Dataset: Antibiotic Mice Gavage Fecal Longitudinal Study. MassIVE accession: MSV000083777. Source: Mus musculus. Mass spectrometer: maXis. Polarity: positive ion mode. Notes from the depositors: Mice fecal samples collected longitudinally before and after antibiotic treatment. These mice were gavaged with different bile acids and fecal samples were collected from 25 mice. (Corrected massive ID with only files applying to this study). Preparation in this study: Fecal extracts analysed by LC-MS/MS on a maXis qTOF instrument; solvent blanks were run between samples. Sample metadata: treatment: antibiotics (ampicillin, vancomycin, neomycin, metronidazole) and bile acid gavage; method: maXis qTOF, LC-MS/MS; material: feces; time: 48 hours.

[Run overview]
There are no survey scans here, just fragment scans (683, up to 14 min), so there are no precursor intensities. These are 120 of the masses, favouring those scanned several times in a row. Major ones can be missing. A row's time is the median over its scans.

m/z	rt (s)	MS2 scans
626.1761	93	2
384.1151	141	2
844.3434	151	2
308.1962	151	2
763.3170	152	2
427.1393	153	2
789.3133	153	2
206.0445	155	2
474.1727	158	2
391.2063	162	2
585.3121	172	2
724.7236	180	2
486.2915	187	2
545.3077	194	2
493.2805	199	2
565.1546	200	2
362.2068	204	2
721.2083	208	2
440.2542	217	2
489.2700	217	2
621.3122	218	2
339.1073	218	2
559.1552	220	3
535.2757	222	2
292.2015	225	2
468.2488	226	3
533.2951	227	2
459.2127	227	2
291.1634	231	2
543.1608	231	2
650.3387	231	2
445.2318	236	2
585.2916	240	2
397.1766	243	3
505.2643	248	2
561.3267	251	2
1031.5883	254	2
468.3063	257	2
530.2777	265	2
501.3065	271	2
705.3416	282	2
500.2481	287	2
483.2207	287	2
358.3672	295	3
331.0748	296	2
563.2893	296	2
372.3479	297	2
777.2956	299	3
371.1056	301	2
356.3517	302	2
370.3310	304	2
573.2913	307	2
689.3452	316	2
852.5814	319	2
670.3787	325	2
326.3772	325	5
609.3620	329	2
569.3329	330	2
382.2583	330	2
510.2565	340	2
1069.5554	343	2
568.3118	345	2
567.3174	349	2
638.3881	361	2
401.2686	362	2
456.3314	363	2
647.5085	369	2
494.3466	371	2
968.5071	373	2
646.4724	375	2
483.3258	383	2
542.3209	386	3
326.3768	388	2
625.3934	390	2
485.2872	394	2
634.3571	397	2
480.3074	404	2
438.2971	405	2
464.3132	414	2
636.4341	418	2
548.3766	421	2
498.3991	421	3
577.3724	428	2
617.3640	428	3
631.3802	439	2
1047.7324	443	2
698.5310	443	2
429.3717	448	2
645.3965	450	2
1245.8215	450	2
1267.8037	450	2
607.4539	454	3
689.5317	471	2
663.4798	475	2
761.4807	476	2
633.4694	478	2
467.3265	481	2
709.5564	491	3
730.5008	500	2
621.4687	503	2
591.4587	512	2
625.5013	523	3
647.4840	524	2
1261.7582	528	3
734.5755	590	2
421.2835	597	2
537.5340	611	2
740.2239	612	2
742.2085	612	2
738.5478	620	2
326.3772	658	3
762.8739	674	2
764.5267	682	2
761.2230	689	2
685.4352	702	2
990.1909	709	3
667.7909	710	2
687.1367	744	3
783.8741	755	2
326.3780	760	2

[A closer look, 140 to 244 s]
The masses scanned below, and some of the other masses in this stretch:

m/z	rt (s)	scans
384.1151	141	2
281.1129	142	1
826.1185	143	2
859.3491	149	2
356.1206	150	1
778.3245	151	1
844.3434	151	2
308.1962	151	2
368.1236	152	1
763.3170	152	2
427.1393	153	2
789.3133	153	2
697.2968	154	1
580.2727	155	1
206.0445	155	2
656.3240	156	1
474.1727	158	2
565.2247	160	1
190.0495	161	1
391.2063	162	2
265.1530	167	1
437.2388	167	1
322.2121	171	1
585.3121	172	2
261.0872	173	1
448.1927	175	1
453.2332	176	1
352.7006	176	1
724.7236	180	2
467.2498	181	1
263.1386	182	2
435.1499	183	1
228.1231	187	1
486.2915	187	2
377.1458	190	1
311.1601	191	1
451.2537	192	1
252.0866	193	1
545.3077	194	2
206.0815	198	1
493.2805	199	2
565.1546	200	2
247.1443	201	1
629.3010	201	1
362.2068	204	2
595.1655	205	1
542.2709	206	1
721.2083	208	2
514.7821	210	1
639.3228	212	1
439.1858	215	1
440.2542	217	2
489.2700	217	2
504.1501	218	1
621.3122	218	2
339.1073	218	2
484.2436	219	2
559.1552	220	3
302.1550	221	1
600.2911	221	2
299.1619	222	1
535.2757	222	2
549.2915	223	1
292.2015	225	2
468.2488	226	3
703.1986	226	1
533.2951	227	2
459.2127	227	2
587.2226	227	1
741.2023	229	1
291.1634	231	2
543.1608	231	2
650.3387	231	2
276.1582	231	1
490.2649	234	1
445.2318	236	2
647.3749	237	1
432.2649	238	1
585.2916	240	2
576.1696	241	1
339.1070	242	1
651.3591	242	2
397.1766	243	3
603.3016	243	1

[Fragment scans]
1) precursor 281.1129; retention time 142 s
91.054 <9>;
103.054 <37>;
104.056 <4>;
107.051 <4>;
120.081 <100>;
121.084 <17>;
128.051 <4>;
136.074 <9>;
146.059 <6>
Ion C13H17N2O5+, likely [M+H]+ of C13H16N2O5; structure open. Confidence 0.91. Likely class: Carboxylic acids and derivatives. A better scan would help confirm this.
Peak formulas, by exact mass: 146.059 C9H8NO+; 120.081 C8H10N+; 103.054 C8H7+; 91.054 C7H7+
Structure candidates for C13H16N2O5 [M+H]+, most likely first: H-phe-asp-oh, NC(Cc1ccccc1)C(=O)NC(CC(=O)O)C(=O)O: 39%; Asp-Phe, NC(CC(=O)O)C(=O)NC(Cc1ccccc1)C(=O)O: 7%; none of these: 54%

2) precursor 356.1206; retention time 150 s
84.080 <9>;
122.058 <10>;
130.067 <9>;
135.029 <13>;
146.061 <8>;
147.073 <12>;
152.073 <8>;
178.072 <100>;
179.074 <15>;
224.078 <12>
[M+H]+ of C13H17N5O7; best candidate, uncertain: CC(Nc1nc(O)c2ncn(C3OC(CO)C(O)C3O)c2n1)C(=O)O. A better scan would help confirm this. Confidence 0.60.
Peak formulas, by exact mass: 224.078 C8H10N5O3+; 178.072 C7H8N5O+; 146.061 C9H8NO+; 84.080 C5H10N+
Structure candidates for C13H17N5O7 [M+H]+, most likely first: CC(Nc1nc(O)c2ncn(C3OC(CO)C(O)C3O)c2n1)C(=O)O: 60%; none of these: 40%

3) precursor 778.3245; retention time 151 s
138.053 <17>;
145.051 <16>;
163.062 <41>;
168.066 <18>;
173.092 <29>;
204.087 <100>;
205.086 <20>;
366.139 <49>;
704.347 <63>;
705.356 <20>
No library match. No formula scored well. Low-mass fragments fit 173.092 C7H13N2O3+, 168.066 C8H10NO3+.

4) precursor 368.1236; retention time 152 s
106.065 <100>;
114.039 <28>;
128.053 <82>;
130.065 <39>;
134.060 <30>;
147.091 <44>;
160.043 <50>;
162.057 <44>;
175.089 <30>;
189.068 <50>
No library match. No formula scored well. Low-mass fragments fit 147.091 C9H11N2+, 130.065 C9H8N+, 106.065 C7H8N+. Often a marker: 130.065 (indole methylene); isomers are possible.

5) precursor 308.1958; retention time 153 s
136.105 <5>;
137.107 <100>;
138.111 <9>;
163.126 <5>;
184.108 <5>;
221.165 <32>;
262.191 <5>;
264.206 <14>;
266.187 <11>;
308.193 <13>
Ion C16H26N3O3+, likely [M+H]+ of C16H25N3O3; structure open. A better scan would help confirm this. Confidence 0.82.
Peak formulas, by exact mass: 308.193 precursor; 266.187 C14H24N3O2+ (loss of C2H2O); 264.206 C15H26N3O+ (loss of CO2); 262.191 C15H24N3O+ (loss of CH2O2); 221.165 C13H21N2O+ (loss of C3H5NO2); 184.108 C8H14N3O2+; 137.107 C8H13N2+

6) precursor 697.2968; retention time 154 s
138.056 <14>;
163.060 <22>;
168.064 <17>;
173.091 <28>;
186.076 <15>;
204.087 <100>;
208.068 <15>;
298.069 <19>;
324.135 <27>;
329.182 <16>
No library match. No formula scored well. Low-mass fragments fit 173.091 C7H13N2O3+.

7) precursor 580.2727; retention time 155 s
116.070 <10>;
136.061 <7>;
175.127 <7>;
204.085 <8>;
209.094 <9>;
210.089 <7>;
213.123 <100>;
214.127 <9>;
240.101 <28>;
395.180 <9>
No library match. No formula scored well. Low-mass fragments fit 116.070 C5H10NO2+.

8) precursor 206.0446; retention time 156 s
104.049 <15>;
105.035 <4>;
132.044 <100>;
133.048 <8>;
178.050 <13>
Composition C10H8NO4+; not identified further. A better scan would help confirm this. Confidence 0.98.
Peak formulas, by exact mass: 178.050 C9H8NO3+ (loss of CO); 132.044 C8H6NO+ (loss of C2H2O3); 104.049 C7H6N+
Structure candidates for C10H7NO4 [M+H]+, most likely first: xanthurenic acid, O=C(O)c1cc(O)c2cccc(O)c2n1: 9%; 8-hydroxy-1-oxidoquinolin-1-ium-2-carboxylic acid, O=C(O)c1ccc2cccc(O)c2[n+]1[O-]: 3%; none of these: 88%

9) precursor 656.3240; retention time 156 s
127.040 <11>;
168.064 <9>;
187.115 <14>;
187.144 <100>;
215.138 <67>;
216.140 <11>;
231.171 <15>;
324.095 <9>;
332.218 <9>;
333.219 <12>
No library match. No formula scored well.

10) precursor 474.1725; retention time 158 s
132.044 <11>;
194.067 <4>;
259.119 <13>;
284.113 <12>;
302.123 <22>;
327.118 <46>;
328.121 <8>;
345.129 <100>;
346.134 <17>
[M+H]+ of C20H23N7O7, probably Folinic acid, Nc1nc(=O)c2c([nH]1)NCC(CNc1ccc(C(=O)NC(CCC(=O)O)C(=O)O)cc1)N2C=O. Confidence 0.75. Likely class: Carboxylic acids and derivatives.
Peak formulas, by exact mass: 345.129 C15H17N6O4+; 259.119 C13H15N4O2+; 194.067 C7H8N5O2+ (piece *C1CNc2[nH]c(N)nc(=O)c2N1C=O); 132.044 C8H6NO+
Structure candidates for C20H23N7O7 [M+H]+, most likely first: Folinic acid, Nc1nc(=O)c2c([nH]1)NCC(CNc1ccc(C(=O)NC(CCC(=O)O)C(=O)O)cc1)N2C=O: 75%; CN1C(=O)c2nc(N)nc(=O)n2CC1CNc1ccc(C(=O)NC(CCC(=O)O)C(=O)O)cc1: 5%; 10-Formyltetrahydrofolate, Nc1nc2c(c(=O)[nH]1)NC(CN(C=O)c1ccc(C(=O)NC(CCC(=O)O)C(=O)O)cc1)CN2: 3%; none of these: 17%

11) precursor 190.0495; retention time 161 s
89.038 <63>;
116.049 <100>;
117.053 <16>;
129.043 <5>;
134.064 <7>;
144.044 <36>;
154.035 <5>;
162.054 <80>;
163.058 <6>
Level 2: Kynurenic acid | C10H7NO3 | [M+H]+ | O=C(O)c1cc(=O)c2ccccc2[nH]1 A positional isomer or stereoisomer could give the same spectrum. Belongs to Organoheterocyclic compounds / Quinolines and derivatives.
Peak formulas, by exact mass: 162.054 C9H8NO2+ (loss of CO); 144.044 C9H6NO+ (loss of CH2O2); 116.049 C8H6N+ (loss of C2H2O3); 89.038 C7H5+

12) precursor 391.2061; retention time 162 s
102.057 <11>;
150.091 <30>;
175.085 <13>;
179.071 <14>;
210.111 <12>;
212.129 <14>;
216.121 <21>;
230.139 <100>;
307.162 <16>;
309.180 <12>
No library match. No formula scored well.

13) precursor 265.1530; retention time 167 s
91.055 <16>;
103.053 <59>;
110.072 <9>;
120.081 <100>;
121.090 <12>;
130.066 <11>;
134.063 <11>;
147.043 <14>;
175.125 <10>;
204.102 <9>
Ion C14H21N2O3+, likely [M+H]+ of C14H20N2O3; structure open. A better scan would help confirm this. Confidence 0.76.
Peak formulas, by exact mass: 204.102 C12H14NO2+ (loss of C2H7NO); 120.081 C8H10N+; 103.053 C8H7+

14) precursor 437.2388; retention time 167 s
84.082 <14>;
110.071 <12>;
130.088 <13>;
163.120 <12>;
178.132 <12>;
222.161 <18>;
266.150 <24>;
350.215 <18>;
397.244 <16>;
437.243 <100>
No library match. No formula scored well. Low-mass fragments fit 110.071 C5H8N3+. Often a marker: 110.071 (histidine immonium); isomers are possible.

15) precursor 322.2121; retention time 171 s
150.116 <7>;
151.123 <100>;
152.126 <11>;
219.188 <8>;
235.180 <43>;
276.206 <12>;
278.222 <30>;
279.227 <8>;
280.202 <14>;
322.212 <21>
C17H28N3O3+ fits the precursor's mass; [M+H]+ of C17H27N3O3. Structure not assigned.
Peak formulas, by exact mass: 322.212 precursor; 280.202 C15H26N3O2+ (loss of C2H2O); 278.222 C16H28N3O+ (loss of CO2); 276.206 C16H26N3O+ (loss of CH2O2); 235.180 C14H23N2O+ (loss of C3H5NO2); 151.123 C9H15N2+

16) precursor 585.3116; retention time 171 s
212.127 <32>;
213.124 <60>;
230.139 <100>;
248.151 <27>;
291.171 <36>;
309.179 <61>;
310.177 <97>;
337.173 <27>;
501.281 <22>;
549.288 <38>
Ion C27H45N4O10+, likely [M+H]+ of C27H44N4O10; structure open. Confidence 0.93. Likely class: Carboxylic acids and derivatives.
Peak formulas, by exact mass: 501.281 C24H41N2O9+ (loss of C3H4N2O); 310.177 C15H24N3O4+; 291.171 C16H23N2O3+; 248.151 C14H20N2O2+•; 230.139 C11H20NO4+; 213.124 C10H17N2O3+; 212.127 C11H18NO3+
Structure candidates for C27H44N4O10 [M+H]+, most likely first: CC(C)CC(NCC(=O)C(O)C(O)C(O)CO)C(=O)N1CCCC1C(=O)N1CCCC1C(=O)N1CCCC1C(=O)O (in silico): 15%; CCC(C)C(NCC(=O)C(O)C(O)C(O)CO)C(=O)N1CCCC1C(=O)N1CCCC1C(=O)N1CCCC1C(=O)O (in silico): 5%; none of these: 80%

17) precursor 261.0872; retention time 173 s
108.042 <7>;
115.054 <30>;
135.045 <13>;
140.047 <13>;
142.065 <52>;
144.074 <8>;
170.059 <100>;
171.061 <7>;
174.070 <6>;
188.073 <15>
Ion C13H13N2O4+, likely [M+H]+ of C13H12N2O4; structure open. A better scan would help confirm this. Confidence 0.75.
Peak formulas, by exact mass: 170.059 C11H8NO+ (loss of C2H5NO3); 142.065 C10H8N+; 140.047 C7H8O3+•; 115.054 C9H7+
Structure candidates for C13H12N2O4 [M+H]+, most likely first: O=C(O)C1Cc2c([nH]c3ccccc23)C(C(=O)O)N1: 15%; ethyl 3-(1H-indol-3-yl)-2-nitroprop-2-enoate, CCOC(=O)C(=Cc1c[nH]c2ccccc12)[N+](=O)[O-]: 3%; none of these: 82%

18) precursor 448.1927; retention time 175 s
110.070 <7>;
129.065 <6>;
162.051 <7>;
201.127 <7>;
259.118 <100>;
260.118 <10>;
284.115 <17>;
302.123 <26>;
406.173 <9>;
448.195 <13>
[M+H]+ of C19H25N7O6; best candidate, uncertain: NC1=NC2NCC(CNc3ccc(C(=O)NC(CCC(=O)O)C(=O)O)cc3)NC2C(=O)N1. Confidence 0.53. Likely class: Carboxylic acids and derivatives. A better scan would help confirm this.
Peak formulas, by exact mass: 448.195 precursor; 406.173 C18H24N5O6+ (loss of CH2N2); 302.123 C14H16N5O3+; 284.115 C14H14N5O2+; 201.127 C14H17O+; 162.051 C4H8N3O4+
Structure candidates for C19H25N7O6 [M+H]+, most likely first: NC1=NC2NCC(CNc3ccc(C(=O)NC(CCC(=O)O)C(=O)O)cc3)NC2C(=O)N1: 53%; none of these: 47%

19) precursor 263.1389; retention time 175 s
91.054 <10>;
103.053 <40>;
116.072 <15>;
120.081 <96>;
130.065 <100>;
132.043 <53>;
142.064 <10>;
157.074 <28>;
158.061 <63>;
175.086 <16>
Ion C14H19N2O3+, likely [M+H]+ of C14H18N2O3; structure open. Confidence 0.78.
Peak formulas, by exact mass: 175.086 C10H11N2O+ (loss of C4H8O2); 130.065 C9H8N+; 120.081 C8H10N+; 103.053 C8H7+; 91.054 C7H7+

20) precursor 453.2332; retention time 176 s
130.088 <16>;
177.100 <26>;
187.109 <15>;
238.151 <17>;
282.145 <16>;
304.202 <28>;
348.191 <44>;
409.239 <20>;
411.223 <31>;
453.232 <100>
Ion formula probably C21H33N4O7+. A better scan would help confirm this. Confidence 0.72.
Peak formulas, by exact mass: 453.232 precursor; 411.223 C19H31N4O6+ (loss of C2H2O); 348.191 C18H26N3O4+; 304.202 C17H26N3O2+; 282.145 C13H20N3O4+; 187.109 C11H13N3+•

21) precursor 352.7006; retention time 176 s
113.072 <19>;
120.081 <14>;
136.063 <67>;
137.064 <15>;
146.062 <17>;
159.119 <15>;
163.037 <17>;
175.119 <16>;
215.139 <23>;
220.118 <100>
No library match. No formula scored well. Low-mass fragments fit 120.081 C8H10N+.

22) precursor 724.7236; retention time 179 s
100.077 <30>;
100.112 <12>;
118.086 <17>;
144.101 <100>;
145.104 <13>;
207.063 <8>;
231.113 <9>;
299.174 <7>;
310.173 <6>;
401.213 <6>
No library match. No formula scored well. Low-mass fragments fit 118.086 C5H12NO2+, 100.112 C6H14N+.

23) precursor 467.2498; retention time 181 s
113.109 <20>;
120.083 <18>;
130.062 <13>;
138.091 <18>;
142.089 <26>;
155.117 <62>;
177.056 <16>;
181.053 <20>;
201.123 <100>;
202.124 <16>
Ion formula probably C22H35N4O7+. Confidence 0.53.
Peak formulas, by exact mass: 201.123 C9H17N2O3+; 181.053 C12H7NO+•; 155.117 C8H15N2O+; 138.091 C8H12NO+

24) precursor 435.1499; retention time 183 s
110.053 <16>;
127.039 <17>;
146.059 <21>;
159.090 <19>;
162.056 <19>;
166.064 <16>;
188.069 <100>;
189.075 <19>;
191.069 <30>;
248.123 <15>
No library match. No formula scored well.

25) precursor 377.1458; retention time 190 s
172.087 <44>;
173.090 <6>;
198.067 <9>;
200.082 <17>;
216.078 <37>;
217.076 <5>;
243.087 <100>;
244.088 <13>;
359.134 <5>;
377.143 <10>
Tentative: Riboflavin (C17H20N4O6, [M+H]+), Cc1cc2nc3c(=O)[nH]c(=O)nc-3n(CC(O)C(O)C(O)CO)c2cc1C, or a close isomer.
Peak formulas, by exact mass: 377.143 precursor; 217.076 C15H9N2+; 216.078 C13H12O3+•; 200.082 C11H10N3O+; 172.087 C10H10N3+

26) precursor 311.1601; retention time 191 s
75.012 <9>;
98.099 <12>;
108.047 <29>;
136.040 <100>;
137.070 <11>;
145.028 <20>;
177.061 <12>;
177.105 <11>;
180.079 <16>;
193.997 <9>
Ion formula probably C15H23N2O5+. Confidence 0.55.
Peak formulas, by exact mass: 145.028 C9H5O2+; 137.070 C7H9N2O+; 136.040 C7H6NO2+

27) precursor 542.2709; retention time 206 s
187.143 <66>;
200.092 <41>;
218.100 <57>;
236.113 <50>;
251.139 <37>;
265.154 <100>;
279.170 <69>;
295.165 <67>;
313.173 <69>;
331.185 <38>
Ion C25H40N3O10+, likely [M+H]+ of C25H39N3O10; structure open. Confidence 0.93. Likely class: Carboxylic acids and derivatives.
Peak formulas, by exact mass: 331.185 C15H27N2O6+; 295.165 C15H23N2O4+; 279.170 C15H23N2O3+; 265.154 C14H21N2O3+; 251.139 C13H19N2O3+; 236.113 C9H18NO6+; 200.092 C9H14NO4+
Structure candidates for C25H39N3O10 [M+H]+, most likely first: CC(C)CC(NC(=O)C(NCC(=O)C(O)C(O)C(O)CO)C(C)O)C(=O)NC(Cc1ccccc1)C(=O)O (in silico): 18%; CCC(C)C(NC(=O)C(NCC(=O)C(O)C(O)C(O)CO)C(C)O)C(=O)NC(Cc1ccccc1)C(=O)O (in silico): 3%; none of these: 79%

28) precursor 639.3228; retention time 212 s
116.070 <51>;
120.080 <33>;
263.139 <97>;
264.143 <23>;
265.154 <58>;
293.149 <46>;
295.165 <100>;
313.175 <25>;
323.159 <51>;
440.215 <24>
Ion C30H47N4O11+, likely [M+H]+ of C30H46N4O11; structure open. Confidence 0.93. Likely class: Carboxylic acids and derivatives.
Peak formulas, by exact mass: 440.215 C21H32N2O8+•; 323.159 C16H23N2O5+; 313.175 C15H25N2O5+; 295.165 C15H23N2O4+; 293.149 C15H21N2O4+; 265.154 C14H21N2O3+; 263.139 C14H19N2O3+; 120.080 C8H10N+; 116.070 C5H10NO2+
Structure candidates for C30H46N4O11 [M+H]+, most likely first: CC(C)CC(NC(=O)C(NCC(=O)C(O)C(O)C(O)CO)C(C)O)C(=O)NC(Cc1ccccc1)C(=O)N1CCCC1C(=O)O (in silico): 18%; none of these: 82%

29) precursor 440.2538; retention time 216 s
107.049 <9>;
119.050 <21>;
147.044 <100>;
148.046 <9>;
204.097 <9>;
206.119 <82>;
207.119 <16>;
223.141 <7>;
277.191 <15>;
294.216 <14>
Ion C25H34N3O4+, likely [M+H]+ of C25H33N3O4; structure open. Confidence 0.96.
Peak formulas, by exact mass: 294.216 C16H28N3O2+; 277.191 C16H25N2O2+; 204.097 C7H14N3O4+; 147.044 C9H7O2+; 107.049 C7H7O+
Structure candidates for C25H33N3O4 [M+H]+, most likely first: O=C(C=Cc1ccc(O)cc1)NCCCCNCCCNC(=O)CCc1ccc(O)cc1 (in silico): 19%; none of these: 81%

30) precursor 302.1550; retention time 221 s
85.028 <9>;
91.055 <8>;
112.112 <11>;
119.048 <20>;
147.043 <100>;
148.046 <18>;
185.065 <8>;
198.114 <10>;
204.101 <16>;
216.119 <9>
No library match. No formula scored well. Low-mass fragments fit 112.112 C7H14N+, 91.055 C7H7+, 85.028 C4H5O2+.

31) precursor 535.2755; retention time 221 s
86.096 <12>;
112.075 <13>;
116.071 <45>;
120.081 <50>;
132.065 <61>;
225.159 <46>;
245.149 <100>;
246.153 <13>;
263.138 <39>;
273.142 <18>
Composition C26H39N4O8+; not identified further. Confidence 0.94.
Peak formulas, by exact mass: 263.138 C14H19N2O3+; 245.149 C11H21N2O4+; 225.159 C12H21N2O2+; 132.065 C5H10NO3+; 120.081 C8H10N+; 116.071 C5H10NO2+; 112.075 C6H10NO+; 86.096 C5H12N+

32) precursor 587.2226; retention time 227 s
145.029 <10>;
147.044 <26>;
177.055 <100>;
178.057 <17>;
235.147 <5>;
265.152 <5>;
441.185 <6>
Ion C29H35N2O11+, likely [M+H]+ of C29H34N2O11; structure open. Confidence 0.92.
Peak formulas, by exact mass: 441.185 C20H29N2O9+; 235.147 C18H19+; 177.055 C10H9O3+; 147.044 C9H7O2+; 145.029 C9H5O2+

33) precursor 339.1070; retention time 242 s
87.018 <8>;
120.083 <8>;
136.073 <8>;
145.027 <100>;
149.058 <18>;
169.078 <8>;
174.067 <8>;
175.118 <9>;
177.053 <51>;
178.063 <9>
Ion C16H19O8+, likely [M+H]+ of C16H18O8; structure open. Confidence 0.78. Likely class: Cinnamic acids and derivatives.
Peak formulas, by exact mass: 145.027 C9H5O2+

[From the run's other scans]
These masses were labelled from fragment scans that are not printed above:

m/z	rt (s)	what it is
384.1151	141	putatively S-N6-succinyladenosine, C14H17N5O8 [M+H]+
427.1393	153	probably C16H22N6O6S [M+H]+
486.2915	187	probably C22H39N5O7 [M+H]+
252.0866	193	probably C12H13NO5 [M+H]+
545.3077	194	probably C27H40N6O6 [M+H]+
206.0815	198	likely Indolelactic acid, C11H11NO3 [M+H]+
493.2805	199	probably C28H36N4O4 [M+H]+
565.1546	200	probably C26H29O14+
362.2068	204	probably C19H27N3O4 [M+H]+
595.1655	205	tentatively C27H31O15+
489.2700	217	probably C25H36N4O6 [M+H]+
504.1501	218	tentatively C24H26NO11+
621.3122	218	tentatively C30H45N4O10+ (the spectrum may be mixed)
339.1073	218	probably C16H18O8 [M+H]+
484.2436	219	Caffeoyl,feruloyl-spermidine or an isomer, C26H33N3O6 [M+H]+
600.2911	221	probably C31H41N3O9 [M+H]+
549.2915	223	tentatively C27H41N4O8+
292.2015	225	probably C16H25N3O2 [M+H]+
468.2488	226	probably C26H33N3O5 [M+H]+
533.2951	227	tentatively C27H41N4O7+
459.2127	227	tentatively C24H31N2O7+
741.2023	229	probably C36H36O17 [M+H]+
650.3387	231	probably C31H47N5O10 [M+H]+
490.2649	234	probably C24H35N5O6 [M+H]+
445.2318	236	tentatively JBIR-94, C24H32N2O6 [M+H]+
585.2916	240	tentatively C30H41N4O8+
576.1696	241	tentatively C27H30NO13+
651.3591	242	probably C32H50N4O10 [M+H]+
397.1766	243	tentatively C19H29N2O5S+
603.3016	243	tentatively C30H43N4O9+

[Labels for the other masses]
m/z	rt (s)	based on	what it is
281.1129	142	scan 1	probably C13H16N2O5 [M+H]+
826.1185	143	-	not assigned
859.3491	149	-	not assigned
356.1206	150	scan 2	tentatively CC(Nc1nc(O)c2ncn(C3OC(CO)C(O)C3O)c2n1)C(=O)O, C13H17N5O7 [M+H]+
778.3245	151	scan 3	not assigned
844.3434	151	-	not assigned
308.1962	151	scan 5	probably C16H25N3O3 [M+H]+
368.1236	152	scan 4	not assigned
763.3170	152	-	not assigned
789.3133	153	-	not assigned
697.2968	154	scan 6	not assigned
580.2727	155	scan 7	not assigned
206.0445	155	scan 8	probably C10H8NO4+
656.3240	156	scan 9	not assigned
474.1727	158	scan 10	likely Folinic acid, C20H23N7O7 [M+H]+
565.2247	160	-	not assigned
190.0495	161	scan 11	putatively Kynurenic acid, C10H7NO3 [M+H]+
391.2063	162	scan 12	not assigned
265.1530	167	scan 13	probably C14H20N2O3 [M+H]+
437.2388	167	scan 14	not assigned
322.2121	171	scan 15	probably C17H27N3O3 [M+H]+
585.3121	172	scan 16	probably C27H44N4O10 [M+H]+
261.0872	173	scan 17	probably C13H12N2O4 [M+H]+
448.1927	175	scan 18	tentatively NC1=NC2NCC(CNc3ccc(C(=O)NC(CCC(=O)O)C(=O)O)cc3)NC2C(=O)N1, C19H25N7O6 [M+H]+
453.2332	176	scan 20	tentatively C21H33N4O7+
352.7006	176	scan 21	not assigned
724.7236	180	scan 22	not assigned
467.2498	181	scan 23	tentatively C22H35N4O7+
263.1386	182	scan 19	probably C14H18N2O3 [M+H]+
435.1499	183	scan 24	not assigned
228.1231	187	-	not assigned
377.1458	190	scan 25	tentatively Riboflavin or an isomer, C17H20N4O6 [M+H]+
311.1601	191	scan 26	tentatively C15H23N2O5+
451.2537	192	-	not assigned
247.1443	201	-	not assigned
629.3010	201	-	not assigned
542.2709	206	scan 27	probably C25H39N3O10 [M+H]+
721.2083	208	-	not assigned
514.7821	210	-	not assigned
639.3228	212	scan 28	probably C30H46N4O11 [M+H]+
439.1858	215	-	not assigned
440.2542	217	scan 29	probably C25H33N3O4 [M+H]+
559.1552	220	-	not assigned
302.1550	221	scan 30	not assigned
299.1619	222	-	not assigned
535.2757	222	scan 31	C26H39N4O8+
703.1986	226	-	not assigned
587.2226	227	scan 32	probably C29H34N2O11 [M+H]+
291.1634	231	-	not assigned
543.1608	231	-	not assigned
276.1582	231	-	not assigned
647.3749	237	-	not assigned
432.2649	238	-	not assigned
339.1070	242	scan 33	probably C16H18O8 [M+H]+